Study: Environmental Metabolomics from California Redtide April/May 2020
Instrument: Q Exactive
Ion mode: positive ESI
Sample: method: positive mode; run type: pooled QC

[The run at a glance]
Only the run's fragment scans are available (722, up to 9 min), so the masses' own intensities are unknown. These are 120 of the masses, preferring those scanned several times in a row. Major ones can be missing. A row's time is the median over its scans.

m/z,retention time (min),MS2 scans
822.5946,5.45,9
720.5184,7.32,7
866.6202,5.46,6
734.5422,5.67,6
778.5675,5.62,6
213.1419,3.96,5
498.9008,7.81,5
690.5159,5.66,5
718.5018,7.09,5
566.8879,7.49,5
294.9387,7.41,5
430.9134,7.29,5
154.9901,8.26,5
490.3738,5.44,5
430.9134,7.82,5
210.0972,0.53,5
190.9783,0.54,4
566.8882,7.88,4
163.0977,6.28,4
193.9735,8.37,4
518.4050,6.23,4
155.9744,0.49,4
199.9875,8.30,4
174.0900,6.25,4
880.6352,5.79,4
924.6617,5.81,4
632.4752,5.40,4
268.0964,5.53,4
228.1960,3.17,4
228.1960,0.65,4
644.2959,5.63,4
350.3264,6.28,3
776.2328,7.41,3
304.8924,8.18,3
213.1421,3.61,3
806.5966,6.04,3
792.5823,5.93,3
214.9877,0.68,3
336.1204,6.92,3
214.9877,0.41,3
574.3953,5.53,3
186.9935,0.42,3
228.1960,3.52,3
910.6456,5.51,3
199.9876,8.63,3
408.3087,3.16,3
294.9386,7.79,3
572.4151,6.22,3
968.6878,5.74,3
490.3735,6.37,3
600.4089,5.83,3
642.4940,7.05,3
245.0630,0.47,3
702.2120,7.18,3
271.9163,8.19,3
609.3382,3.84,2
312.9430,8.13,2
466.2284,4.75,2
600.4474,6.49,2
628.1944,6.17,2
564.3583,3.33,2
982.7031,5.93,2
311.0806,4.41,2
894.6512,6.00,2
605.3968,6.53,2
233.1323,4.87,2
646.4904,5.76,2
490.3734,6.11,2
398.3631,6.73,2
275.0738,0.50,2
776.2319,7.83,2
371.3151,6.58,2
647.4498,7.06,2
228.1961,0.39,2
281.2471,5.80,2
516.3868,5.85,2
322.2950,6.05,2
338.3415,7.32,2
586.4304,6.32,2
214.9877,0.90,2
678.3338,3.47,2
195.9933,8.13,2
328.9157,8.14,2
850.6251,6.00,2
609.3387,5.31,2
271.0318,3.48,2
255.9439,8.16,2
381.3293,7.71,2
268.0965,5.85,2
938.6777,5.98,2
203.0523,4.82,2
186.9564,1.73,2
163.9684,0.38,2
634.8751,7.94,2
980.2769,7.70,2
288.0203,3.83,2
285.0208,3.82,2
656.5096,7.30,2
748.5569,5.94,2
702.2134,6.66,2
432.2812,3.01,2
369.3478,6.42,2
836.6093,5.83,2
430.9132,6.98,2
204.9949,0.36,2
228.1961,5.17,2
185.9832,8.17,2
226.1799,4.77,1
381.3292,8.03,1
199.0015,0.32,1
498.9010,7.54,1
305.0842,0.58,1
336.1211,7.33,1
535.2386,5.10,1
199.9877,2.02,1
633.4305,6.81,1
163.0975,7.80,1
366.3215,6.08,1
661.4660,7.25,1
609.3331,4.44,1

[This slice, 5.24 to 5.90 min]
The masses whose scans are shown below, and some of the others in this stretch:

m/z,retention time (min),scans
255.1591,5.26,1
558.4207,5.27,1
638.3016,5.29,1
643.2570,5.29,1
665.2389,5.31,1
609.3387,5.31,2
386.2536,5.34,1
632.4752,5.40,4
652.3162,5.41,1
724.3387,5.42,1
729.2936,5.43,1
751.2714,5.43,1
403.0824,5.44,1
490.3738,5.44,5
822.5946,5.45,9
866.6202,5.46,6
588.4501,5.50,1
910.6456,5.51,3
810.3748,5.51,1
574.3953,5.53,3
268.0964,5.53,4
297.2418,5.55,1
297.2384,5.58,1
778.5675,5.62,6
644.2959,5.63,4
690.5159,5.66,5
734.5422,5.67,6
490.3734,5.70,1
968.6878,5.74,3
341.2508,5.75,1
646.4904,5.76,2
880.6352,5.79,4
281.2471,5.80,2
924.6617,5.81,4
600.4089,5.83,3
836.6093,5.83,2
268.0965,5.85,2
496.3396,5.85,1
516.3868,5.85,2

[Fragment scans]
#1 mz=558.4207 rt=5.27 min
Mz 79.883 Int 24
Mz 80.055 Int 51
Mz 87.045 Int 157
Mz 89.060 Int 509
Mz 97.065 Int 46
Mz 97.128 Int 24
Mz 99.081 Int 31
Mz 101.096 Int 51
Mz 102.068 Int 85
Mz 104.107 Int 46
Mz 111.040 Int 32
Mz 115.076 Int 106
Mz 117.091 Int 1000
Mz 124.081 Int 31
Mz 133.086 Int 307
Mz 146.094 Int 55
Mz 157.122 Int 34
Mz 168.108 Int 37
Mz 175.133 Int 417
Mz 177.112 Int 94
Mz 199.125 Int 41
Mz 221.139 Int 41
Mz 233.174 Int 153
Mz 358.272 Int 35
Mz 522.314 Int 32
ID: [M+NH4]+ of C27H56O10; a weak lead is PPG (9), CC(O)COC(C)COC(C)COC(C)COC(C)COC(C)COC(C)COC(C)COC(C)CO or something close to it.
Candidates for C27H56O10 [M+NH4]+, with the chance of each: PPG (9), CC(O)COC(C)COC(C)COC(C)COC(C)COC(C)COC(C)COC(C)COC(C)CO (0.35) | something else (0.65)
Fragment ions: 87.045 = C4H7O2+ | 89.060 = C4H9O2+ | 97.065 = C6H9O+ | 101.096 = C6H13O+ | 115.076 = C6H11O2+ | 117.091 = C6H13O2+ | 133.086 = C6H13O3+ | 175.133 = C9H19O3+ | 177.112 = C8H17O4+ | 221.139 = C10H21O5+

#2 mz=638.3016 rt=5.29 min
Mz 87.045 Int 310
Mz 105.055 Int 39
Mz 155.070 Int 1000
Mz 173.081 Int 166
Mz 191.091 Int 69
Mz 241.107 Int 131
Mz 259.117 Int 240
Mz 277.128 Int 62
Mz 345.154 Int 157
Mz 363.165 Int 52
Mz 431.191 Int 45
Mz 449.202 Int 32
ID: Likely CC(O)CC(=O)OC(C)CC(=O)OC(C)CC(=O)OC(C)CC(=O)OC(C)CC(=O)OC(C)CC(=O)OC(C)CC(=O)O (C28H44O15, [M+NH4]+). Class: Carboxylic acids and derivatives.
Candidates for C28H44O15 [M+NH4]+, with the chance of each: CC(O)CC(=O)OC(C)CC(=O)OC(C)CC(=O)OC(C)CC(=O)OC(C)CC(=O)OC(C)CC(=O)OC(C)CC(=O)O (0.75) | something else (0.25)
Fragment ions: 87.045 = C4H7O2+ | 155.070 = C8H11O3+ | 173.081 = C8H13O4+ | 191.091 = C8H15O5+ | 241.107 = C12H17O5+ | 259.117 = C12H19O6+ | 277.128 = C12H21O7+ | 345.154 = C16H25O8+ | 363.165 = C16H27O9+ | 431.191 = C20H31O10+

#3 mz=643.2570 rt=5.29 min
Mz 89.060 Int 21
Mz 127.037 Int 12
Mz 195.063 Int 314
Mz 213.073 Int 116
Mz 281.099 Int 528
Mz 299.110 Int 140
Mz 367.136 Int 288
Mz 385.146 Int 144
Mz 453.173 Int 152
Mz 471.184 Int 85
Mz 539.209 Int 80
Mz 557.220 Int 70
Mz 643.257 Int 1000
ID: Comes out with scan 2, and together they fit one molecule, C28H44O15, as [M+NH4]+ there and [M+Na]+ here. Likely CC(O)CC(=O)OC(C)CC(=O)OC(C)CC(=O)OC(C)CC(=O)OC(C)CC(=O)OC(C)CC(=O)OC(C)CC(=O)O (C28H44O15, [M+Na]+). Class: Carboxylic acids and derivatives.
Candidates for C28H44O15 [M+Na]+, with the chance of each: CC(O)CC(=O)OC(C)CC(=O)OC(C)CC(=O)OC(C)CC(=O)OC(C)CC(=O)OC(C)CC(=O)OC(C)CC(=O)O (0.80) | something else (0.20)
Fragment ions: 195.063 = C8H12NaO4+ | 213.073 = C8H14NaO5+ | 281.099 = C12H18NaO6+ | 299.110 = C12H20NaO7+ | 367.136 = C16H24NaO8+ | 385.146 = C16H26NaO9+ | 453.173 = C20H30NaO10+ | 471.184 = C20H32NaO11+ | 539.209 = C24H36NaO12+ | 557.220 = C24H38NaO13+ | 643.257 = C28H44NaO15+ (precursor)

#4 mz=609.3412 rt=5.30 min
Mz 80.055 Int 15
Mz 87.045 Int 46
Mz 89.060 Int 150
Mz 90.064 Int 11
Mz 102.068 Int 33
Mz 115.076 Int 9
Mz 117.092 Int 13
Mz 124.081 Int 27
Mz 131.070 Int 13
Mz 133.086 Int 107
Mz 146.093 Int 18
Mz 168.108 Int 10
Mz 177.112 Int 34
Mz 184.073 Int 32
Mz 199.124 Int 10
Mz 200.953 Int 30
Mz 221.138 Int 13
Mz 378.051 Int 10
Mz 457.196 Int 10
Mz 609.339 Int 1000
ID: Likely Cc1cc(CCC(=O)OCCOCCOCCOC(=O)CCc2cc(C)c(O)c(C(C)(C)C)c2)cc(C(C)(C)C)c1O or a close isomer (C34H50O8, [M+Na]+). This ion alone may not settle the call.
Fragment ions: 87.045 = C4H7O2+ | 115.076 = C6H11O2+ | 117.092 = C6H13O2+ | 131.070 = C6H11O3+ | 609.339 = C34H50NaO8+ (precursor)

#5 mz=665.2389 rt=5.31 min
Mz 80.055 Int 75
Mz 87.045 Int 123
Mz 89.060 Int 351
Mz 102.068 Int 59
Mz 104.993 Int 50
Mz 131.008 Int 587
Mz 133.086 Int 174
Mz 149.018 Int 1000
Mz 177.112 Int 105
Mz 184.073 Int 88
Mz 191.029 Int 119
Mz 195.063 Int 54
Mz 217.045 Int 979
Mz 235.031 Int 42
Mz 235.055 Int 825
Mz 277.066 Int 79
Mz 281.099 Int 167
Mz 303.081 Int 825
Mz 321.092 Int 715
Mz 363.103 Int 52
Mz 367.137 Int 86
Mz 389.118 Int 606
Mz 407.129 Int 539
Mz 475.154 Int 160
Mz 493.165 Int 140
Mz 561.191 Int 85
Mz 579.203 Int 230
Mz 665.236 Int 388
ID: Comes out with scan 2, and the two masses fit one molecule, C28H44O15, as [M+NH4]+ there and [M+2Na-H]+ here. Going by this scan only: By mass alone: 89.060 C4H9O2+, 87.045 C4H7O2+.

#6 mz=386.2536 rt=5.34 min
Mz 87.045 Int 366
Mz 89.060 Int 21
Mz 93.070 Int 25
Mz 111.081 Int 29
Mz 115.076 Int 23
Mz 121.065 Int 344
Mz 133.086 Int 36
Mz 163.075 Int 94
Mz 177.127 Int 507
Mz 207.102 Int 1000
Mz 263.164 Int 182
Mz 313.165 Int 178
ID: Likely Cc1cc(CCC(=O)OCCOCCOCCO)cc(C(C)(C)C)c1O (C20H32O6, [M+NH4]+). Class: Benzene and substituted derivatives.
Candidates for C20H32O6 [M+NH4]+, with the chance of each: Cc1cc(CCC(=O)OCCOCCOCCO)cc(C(C)(C)C)c1O (0.80) | something else (0.20)
Fragment ions: 87.045 = C4H7O2+ | 121.065 = C8H9O+ | 163.075 = C10H11O2+ | 177.127 = C12H17O+ (*Cc1cc(C)c(O)c(C(C)(C)C)c1) | 207.102 = C12H15O3+ | 313.165 = C16H25O6+ (*c1cc(CCC(=O)OCCOCCOCCO)cc(C)c1O)

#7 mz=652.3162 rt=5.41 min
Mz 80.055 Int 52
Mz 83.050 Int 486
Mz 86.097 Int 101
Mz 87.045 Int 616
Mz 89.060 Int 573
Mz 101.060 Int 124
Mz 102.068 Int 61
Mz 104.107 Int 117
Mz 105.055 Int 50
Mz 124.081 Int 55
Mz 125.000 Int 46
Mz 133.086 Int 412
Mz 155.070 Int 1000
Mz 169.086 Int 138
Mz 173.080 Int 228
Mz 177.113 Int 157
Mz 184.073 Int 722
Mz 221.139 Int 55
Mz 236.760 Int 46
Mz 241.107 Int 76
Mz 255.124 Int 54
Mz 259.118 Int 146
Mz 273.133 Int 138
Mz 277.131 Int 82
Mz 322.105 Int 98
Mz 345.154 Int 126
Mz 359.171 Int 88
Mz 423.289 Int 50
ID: By mass alone: 104.107 C5H14NO+, 101.060 C5H9O2+, 89.060 C4H9O2+, 87.045 C4H7O2+, 86.097 C5H12N+, 83.050 C5H7O+.

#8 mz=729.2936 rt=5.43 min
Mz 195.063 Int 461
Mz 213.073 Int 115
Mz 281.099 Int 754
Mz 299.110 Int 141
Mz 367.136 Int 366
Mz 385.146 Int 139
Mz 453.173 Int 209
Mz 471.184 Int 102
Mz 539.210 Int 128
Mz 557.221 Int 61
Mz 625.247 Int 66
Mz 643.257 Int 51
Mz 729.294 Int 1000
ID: C32H50NaO17+; most likely C32H50O17 as [M+Na]+. No structure assigned. Class: Carboxylic acids and derivatives.
Candidates for C32H50O17 [M+Na]+, with the chance of each: CC(O)CC(=O)OC(C)CC(=O)OC(C)CC(=O)OC(C)CC(=O)OC(C)CC(=O)OC(C)CC(=O)OC(C)CC(=O)OC(C)CC(=O)O (in silico) (0.23) | something else (0.77)
Fragment ions: 195.063 = C8H12NaO4+ | 213.073 = C8H14NaO5+ | 281.099 = C12H18NaO6+ | 299.110 = C12H20NaO7+ | 367.136 = C16H24NaO8+ | 453.173 = C20H30NaO10+ | 471.184 = C20H32NaO11+ | 539.210 = C24H36NaO12+ | 557.221 = C24H38NaO13+ | 625.247 = C28H42NaO14+ | 643.257 = C28H44NaO15+ | 729.294 = C32H50NaO17+ (precursor)

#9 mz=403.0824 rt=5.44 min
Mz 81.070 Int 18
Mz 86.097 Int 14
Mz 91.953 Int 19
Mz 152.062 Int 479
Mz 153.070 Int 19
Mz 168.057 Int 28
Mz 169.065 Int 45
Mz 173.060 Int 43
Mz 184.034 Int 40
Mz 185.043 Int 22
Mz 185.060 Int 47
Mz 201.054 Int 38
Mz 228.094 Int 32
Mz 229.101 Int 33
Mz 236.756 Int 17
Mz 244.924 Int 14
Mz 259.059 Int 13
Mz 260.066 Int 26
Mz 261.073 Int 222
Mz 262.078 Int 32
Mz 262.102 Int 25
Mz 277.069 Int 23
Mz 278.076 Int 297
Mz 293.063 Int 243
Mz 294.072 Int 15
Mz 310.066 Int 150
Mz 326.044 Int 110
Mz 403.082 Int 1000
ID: C24H19O2S2+; most likely C24H18O2S2 as [M+H]+. No structure assigned. Class: Benzene and substituted derivatives.
Candidates, with the chance of each: 1-(benzenesulfinyl)-4-[4-(benzenesulfinyl)phenyl]benzene, O=S(c1ccccc1)c1ccc(-c2ccc(S(=O)c3ccccc3)cc2)cc1 as [M+H]+ (0.44) | O=S(c1ccccc1)c1ccc([S+](=O)(c2ccccc2)c2ccccc2)cc1 as [M]+ (in silico) (0.04) | something else (0.52)
Fragment ions: 152.062 = C12H8+• | 169.065 = C12H9O+ | 173.060 = C11H9O2+ | 185.043 = C12H9S+ | 185.060 = C12H9O2+ | 229.101 = C18H13+ | 261.073 = C18H13S+ | 277.069 = C18H13OS+ | 278.076 = C18H14OS+• | 293.063 = C18H13O2S+ | 326.044 = C18H14O2S2+• | 403.082 = C24H19O2S2+ (precursor)

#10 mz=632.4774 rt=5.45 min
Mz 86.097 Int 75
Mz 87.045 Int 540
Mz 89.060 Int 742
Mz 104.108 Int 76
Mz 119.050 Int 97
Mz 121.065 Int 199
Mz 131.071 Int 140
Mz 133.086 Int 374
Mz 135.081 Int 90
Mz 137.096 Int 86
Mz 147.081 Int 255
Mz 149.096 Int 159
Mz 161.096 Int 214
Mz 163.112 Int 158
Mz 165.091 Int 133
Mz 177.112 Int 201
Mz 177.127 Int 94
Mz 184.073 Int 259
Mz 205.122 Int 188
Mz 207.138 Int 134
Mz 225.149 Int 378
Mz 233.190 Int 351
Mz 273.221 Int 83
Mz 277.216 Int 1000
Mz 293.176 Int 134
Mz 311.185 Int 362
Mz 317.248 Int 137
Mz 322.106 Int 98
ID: C34H66NO9+; most likely C34H62O9 as [M+NH4]+. No structure assigned.
Fragment ions: 87.045 = C4H7O2+ | 119.050 = C8H7O+ | 121.065 = C8H9O+ | 131.071 = C6H11O3+ | 135.081 = C9H11O+ | 137.096 = C9H13O+ | 147.081 = C10H11O+ | 149.096 = C10H13O+ | 161.096 = C11H13O+ | 163.112 = C11H15O+ | 165.091 = C10H13O2+ | 177.127 = C12H17O+ | 205.122 = C13H17O2+ | 207.138 = C13H19O2+ | 225.149 = C13H21O3+ | 233.190 = C16H25O+ | 273.221 = C19H29O+ | 277.216 = C18H29O2+ | 293.176 = C17H25O4+ | 311.185 = C17H27O5+ | 317.248 = C21H33O2+

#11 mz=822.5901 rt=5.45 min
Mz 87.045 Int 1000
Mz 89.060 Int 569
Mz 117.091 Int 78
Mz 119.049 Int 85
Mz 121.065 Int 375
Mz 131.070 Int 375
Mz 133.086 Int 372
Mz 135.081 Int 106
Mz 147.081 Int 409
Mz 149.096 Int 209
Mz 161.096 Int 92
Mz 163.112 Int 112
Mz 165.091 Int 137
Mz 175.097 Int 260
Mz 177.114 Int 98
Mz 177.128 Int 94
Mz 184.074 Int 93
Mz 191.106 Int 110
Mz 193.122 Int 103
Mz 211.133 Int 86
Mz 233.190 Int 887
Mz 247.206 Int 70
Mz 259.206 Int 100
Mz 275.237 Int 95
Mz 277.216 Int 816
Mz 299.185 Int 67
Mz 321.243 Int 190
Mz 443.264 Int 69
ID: C43H84NO13+; most likely C43H80O13 as [M+NH4]+. No structure assigned.
Fragment ions: 87.045 = C4H7O2+ | 89.060 = C4H9O2+ | 117.091 = C6H13O2+ | 119.049 = C8H7O+ | 121.065 = C8H9O+ | 131.070 = C6H11O3+ | 133.086 = C6H13O3+ | 135.081 = C9H11O+ | 147.081 = C10H11O+ | 149.096 = C10H13O+ | 161.096 = C11H13O+ | 163.112 = C11H15O+ | 165.091 = C10H13O2+ | 175.097 = C8H15O4+ | 177.128 = C12H17O+ | 193.122 = C12H17O2+ | 211.133 = C12H19O3+ | 233.190 = C16H25O+ | 247.206 = C17H27O+ | 259.206 = C18H27O+ | 275.237 = C19H31O+ | 277.216 = C18H29O2+ | 299.185 = C16H27O5+ | 321.243 = C20H33O3+ | 443.264 = C23H39O8+

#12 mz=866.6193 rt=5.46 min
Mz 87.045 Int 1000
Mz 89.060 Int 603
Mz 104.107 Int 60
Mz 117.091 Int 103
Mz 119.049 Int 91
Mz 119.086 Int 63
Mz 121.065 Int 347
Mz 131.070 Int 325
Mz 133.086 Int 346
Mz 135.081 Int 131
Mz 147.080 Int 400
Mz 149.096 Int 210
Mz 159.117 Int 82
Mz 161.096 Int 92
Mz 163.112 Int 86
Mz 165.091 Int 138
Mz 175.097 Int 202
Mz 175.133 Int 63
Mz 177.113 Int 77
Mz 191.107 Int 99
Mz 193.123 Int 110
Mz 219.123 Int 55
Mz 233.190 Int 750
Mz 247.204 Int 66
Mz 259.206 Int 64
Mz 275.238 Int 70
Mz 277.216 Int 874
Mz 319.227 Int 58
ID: Ion formula probably C45H88NO14+.
Fragment ions: 87.045 = C4H7O2+ | 89.060 = C4H9O2+ | 117.091 = C6H13O2+ | 119.049 = C8H7O+ | 119.086 = C9H11+ | 121.065 = C8H9O+ | 131.070 = C6H11O3+ | 133.086 = C6H13O3+ | 135.081 = C9H11O+ | 147.080 = C10H11O+ | 149.096 = C10H13O+ | 159.117 = C12H15+ | 161.096 = C11H13O+ | 163.112 = C11H15O+ | 165.091 = C10H13O2+ | 175.097 = C8H15O4+ | 175.133 = C9H19O3+ | 177.113 = C8H17O4+ | 191.107 = C12H15O2+ | 193.123 = C12H17O2+ | 219.123 = C10H19O5+ | 233.190 = C16H25O+ | 259.206 = C18H27O+ | 275.238 = C19H31O+ | 277.216 = C18H29O2+ | 319.227 = C20H31O3+

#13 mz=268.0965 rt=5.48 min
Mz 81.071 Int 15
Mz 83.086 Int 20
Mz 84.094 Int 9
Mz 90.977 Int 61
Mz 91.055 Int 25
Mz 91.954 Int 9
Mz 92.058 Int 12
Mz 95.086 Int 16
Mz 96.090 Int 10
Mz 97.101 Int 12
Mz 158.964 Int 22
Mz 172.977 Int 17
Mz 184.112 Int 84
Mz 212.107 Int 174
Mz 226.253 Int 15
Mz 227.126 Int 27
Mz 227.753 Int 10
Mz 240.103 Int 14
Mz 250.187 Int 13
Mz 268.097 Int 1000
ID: Ion formula probably C16H14NO3+. Class: Coumarins and derivatives.
Fragment ions: 81.071 = C6H9+ | 91.055 = C7H7+ | 184.112 = C13H14N+ | 212.107 = C14H14NO+ | 240.103 = C15H14NO2+ | 268.097 = C16H14NO3+ (precursor)

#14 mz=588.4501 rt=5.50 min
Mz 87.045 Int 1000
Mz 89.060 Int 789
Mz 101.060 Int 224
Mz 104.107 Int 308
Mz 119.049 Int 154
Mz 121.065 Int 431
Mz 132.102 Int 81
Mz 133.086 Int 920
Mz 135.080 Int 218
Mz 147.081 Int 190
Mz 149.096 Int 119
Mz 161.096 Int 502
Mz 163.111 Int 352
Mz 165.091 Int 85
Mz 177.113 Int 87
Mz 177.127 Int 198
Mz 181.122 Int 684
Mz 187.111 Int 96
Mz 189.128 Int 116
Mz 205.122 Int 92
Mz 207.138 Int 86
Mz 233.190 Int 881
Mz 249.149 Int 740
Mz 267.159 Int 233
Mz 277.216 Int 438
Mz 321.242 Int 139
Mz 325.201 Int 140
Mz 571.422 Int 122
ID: Ion formula C32H62NO8+; adduct and structure open.
Fragment ions: 87.045 = C4H7O2+ | 101.060 = C5H9O2+ | 119.049 = C8H7O+ | 121.065 = C8H9O+ | 135.080 = C9H11O+ | 147.081 = C10H11O+ | 149.096 = C10H13O+ | 161.096 = C11H13O+ | 163.111 = C11H15O+ | 165.091 = C10H13O2+ | 177.127 = C12H17O+ | 181.122 = C11H17O2+ | 187.111 = C13H15O+ | 189.128 = C13H17O+ | 205.122 = C13H17O2+ | 207.138 = C13H19O2+ | 233.190 = C16H25O+ | 249.149 = C15H21O3+ | 267.159 = C15H23O4+ | 277.216 = C18H29O2+ | 321.242 = C20H33O3+ | 571.422 = C32H59O8+

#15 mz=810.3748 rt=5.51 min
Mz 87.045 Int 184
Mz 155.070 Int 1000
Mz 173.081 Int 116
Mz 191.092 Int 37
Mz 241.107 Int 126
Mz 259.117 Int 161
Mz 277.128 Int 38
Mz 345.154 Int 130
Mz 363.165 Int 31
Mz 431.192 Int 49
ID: Likely CC(O)CC(=O)OC(C)CC(=O)OC(C)CC(=O)OC(C)CC(=O)OC(C)CC(=O)OC(C)CC(=O)OC(C)CC(=O)OC(C)CC(=O)OC(C)CC(=O)O (C36H56O19, [M+NH4]+). Class: Carboxylic acids and derivatives.
Candidates for C36H56O19 [M+NH4]+, with the chance of each: CC(O)CC(=O)OC(C)CC(=O)OC(C)CC(=O)OC(C)CC(=O)OC(C)CC(=O)OC(C)CC(=O)OC(C)CC(=O)OC(C)CC(=O)OC(C)CC(=O)O (0.75) | something else (0.25)
Fragment ions: 87.045 = C4H7O2+ | 155.070 = C8H11O3+ | 173.081 = C8H13O4+ | 241.107 = C12H17O5+ | 259.117 = C12H19O6+ | 345.154 = C16H25O8+ | 431.192 = C20H31O10+

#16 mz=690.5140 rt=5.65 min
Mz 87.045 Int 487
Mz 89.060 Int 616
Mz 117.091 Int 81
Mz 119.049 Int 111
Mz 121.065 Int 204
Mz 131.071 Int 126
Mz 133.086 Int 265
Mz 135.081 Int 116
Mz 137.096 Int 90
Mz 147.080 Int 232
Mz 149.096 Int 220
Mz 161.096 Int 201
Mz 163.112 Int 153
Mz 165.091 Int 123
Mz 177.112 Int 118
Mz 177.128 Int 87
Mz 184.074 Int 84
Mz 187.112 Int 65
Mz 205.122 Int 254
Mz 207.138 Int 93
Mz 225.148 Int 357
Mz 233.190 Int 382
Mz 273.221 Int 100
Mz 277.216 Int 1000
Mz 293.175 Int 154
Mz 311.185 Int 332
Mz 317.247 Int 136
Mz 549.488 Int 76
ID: Ion formula C37H72NO10+; adduct and structure open.
Fragment ions: 87.045 = C4H7O2+ | 117.091 = C6H13O2+ | 119.049 = C8H7O+ | 121.065 = C8H9O+ | 131.071 = C6H11O3+ | 135.081 = C9H11O+ | 137.096 = C9H13O+ | 147.080 = C10H11O+ | 149.096 = C10H13O+ | 161.096 = C11H13O+ | 163.112 = C11H15O+ | 165.091 = C10H13O2+ | 177.128 = C12H17O+ | 187.112 = C13H15O+ | 205.122 = C13H17O2+ | 207.138 = C13H19O2+ | 225.148 = C13H21O3+ | 233.190 = C16H25O+ | 273.221 = C19H29O+ | 277.216 = C18H29O2+ | 293.175 = C17H25O4+ | 311.185 = C17H27O5+ | 317.247 = C21H33O2+ | 549.488 = C35H65O4+

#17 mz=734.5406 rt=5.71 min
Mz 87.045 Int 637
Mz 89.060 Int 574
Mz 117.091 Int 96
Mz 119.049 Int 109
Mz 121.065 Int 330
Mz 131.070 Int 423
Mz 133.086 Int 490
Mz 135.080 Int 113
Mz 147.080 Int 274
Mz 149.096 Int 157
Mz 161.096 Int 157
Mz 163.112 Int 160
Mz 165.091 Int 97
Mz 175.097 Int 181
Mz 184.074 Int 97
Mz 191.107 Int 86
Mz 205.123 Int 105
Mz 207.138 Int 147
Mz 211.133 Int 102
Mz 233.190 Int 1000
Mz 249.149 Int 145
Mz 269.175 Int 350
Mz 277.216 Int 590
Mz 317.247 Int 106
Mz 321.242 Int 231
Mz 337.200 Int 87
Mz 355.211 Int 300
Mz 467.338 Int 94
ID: C39H76NO11+; most likely C39H72O11 as [M+NH4]+. No structure assigned.
Fragment ions: 87.045 = C4H7O2+ | 117.091 = C6H13O2+ | 119.049 = C8H7O+ | 121.065 = C8H9O+ | 131.070 = C6H11O3+ | 135.080 = C9H11O+ | 147.080 = C10H11O+ | 149.096 = C10H13O+ | 161.096 = C11H13O+ | 163.112 = C11H15O+ | 165.091 = C10H13O2+ | 175.097 = C8H15O4+ | 191.107 = C12H15O2+ | 205.123 = C13H17O2+ | 207.138 = C13H19O2+ | 211.133 = C12H19O3+ | 233.190 = C16H25O+ | 249.149 = C15H21O3+ | 269.175 = C15H25O4+ | 277.216 = C18H29O2+ | 317.247 = C21H33O2+ | 321.242 = C20H33O3+ | 337.200 = C19H29O5+ | 355.211 = C19H31O6+

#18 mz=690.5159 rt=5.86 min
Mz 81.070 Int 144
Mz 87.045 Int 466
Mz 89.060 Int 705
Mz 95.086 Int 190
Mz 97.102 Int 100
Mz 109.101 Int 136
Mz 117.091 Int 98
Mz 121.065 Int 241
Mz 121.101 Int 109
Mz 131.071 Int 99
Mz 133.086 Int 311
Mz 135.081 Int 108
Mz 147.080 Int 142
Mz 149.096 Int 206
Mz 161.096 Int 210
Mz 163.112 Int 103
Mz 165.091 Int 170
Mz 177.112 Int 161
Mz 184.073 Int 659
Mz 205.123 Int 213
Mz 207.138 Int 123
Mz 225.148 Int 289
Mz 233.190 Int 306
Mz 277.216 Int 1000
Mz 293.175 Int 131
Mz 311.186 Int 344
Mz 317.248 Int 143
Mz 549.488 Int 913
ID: Tentative formulas, best first: C37H72NO10+ 0.77. If C37H72NO10+: peaks explained: 549.488 C35H65O4+, 317.248 C21H33O2+, 311.186 C17H27O5+, 293.175 C17H25O4+, 277.216 C18H29O2+, 233.190 C16H25O+, 207.138 C13H19O2+, 205.123 C13H17O2+, 165.091 C10H13O2+, 163.112 C11H15O+, 161.096 C11H13O+, 149.096 C10H13O+, 147.080 C10H11O+, 135.081 C9H11O+, 131.071 C6H11O3+, 121.101 C9H13+, 121.065 C8H9O+, 117.091 C6H13O2+, 109.101 C8H13+, 97.102 C7H13+, 95.086 C7H11+, 87.045 C4H7O2+, 81.070 C6H9+.

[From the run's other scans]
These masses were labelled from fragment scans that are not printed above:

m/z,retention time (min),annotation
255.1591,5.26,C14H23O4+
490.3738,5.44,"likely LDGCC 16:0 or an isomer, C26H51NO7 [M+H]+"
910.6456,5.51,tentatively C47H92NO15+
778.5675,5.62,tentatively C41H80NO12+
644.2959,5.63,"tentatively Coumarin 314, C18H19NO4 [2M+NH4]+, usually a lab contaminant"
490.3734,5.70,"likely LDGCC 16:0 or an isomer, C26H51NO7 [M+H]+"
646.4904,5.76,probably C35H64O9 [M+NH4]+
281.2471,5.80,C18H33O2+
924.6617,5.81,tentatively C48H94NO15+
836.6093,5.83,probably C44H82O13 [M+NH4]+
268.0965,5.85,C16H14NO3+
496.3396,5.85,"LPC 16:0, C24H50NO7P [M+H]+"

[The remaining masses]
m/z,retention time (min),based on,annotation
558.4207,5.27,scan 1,"tentatively PPG (9) or an isomer, C27H56O10 [M+NH4]+, usually a lab contaminant"
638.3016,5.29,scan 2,"likely CC(O)CC(=O)OC(C)CC(=O)OC(C)CC(=O)OC(C)CC(=O)OC(C)CC(=O)OC(C)CC(=O)OC(C)CC(=O)O, C28H44O15 [M+NH4]+, usually a lab contaminant"
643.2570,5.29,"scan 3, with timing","probably [M+Na]+ of the molecule that gives 638.3016 (C28H44O15), usually a lab contaminant"
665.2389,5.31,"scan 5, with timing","probably [M+2Na-H]+ of the molecule that gives 638.3016 (C28H44O15), usually a lab contaminant"
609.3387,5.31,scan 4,"likely Cc1cc(CCC(=O)OCCOCCOCCOC(=O)CCc2cc(C)c(O)c(C(C)(C)C)c2)cc(C(C)(C)C)c1O or an isomer, C34H50O8 [M+Na]+, usually a lab contaminant"
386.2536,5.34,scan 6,"likely Cc1cc(CCC(=O)OCCOCCOCCO)cc(C(C)(C)C)c1O, C20H32O6 [M+NH4]+, usually a lab contaminant"
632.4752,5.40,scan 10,probably C34H62O9 [M+NH4]+
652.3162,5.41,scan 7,unassigned
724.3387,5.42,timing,probably [M+NH4]+ of the molecule that gives 729.2936 (C32H50O17)
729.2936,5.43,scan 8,probably C32H50O17 [M+Na]+
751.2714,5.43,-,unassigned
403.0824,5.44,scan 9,probably C24H18O2S2 [M+H]+
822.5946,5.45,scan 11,probably C43H80O13 [M+NH4]+
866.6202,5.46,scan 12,tentatively C45H88NO14+
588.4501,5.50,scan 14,C32H62NO8+
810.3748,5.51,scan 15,"likely CC(O)CC(=O)OC(C)CC(=O)OC(C)CC(=O)OC(C)CC(=O)OC(C)CC(=O)OC(C)CC(=O)OC(C)CC(=O)OC(C)CC(=O)OC(C)CC(=O)O, C36H56O19 [M+NH4]+, usually a lab contaminant"
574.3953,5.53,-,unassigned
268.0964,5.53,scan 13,tentatively C16H14NO3+
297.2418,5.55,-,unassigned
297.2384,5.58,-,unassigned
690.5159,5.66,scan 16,C37H72NO10+
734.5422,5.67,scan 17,probably C39H72O11 [M+NH4]+
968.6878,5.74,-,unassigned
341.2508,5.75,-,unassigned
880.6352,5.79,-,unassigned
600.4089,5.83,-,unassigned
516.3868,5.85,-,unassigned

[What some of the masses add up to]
- At 5.29 min, 3 masses probably come from one molecule, likely CC(O)CC(=O)OC(C)CC(=O)OC(C)CC(=O)OC(C)CC(=O)OC(C)CC(=O)OC(C)CC(=O)OC(C)CC(=O)O (C28H44O15), usually a lab contaminant: 638.3016 [M+NH4]+, 643.2570 [M+Na]+ and 665.2389 [M+2Na-H]+.
- At 5.43 min, 2 masses probably come from one molecule, C32H50O17: 729.2936 [M+Na]+ and 724.3387 [M+NH4]+.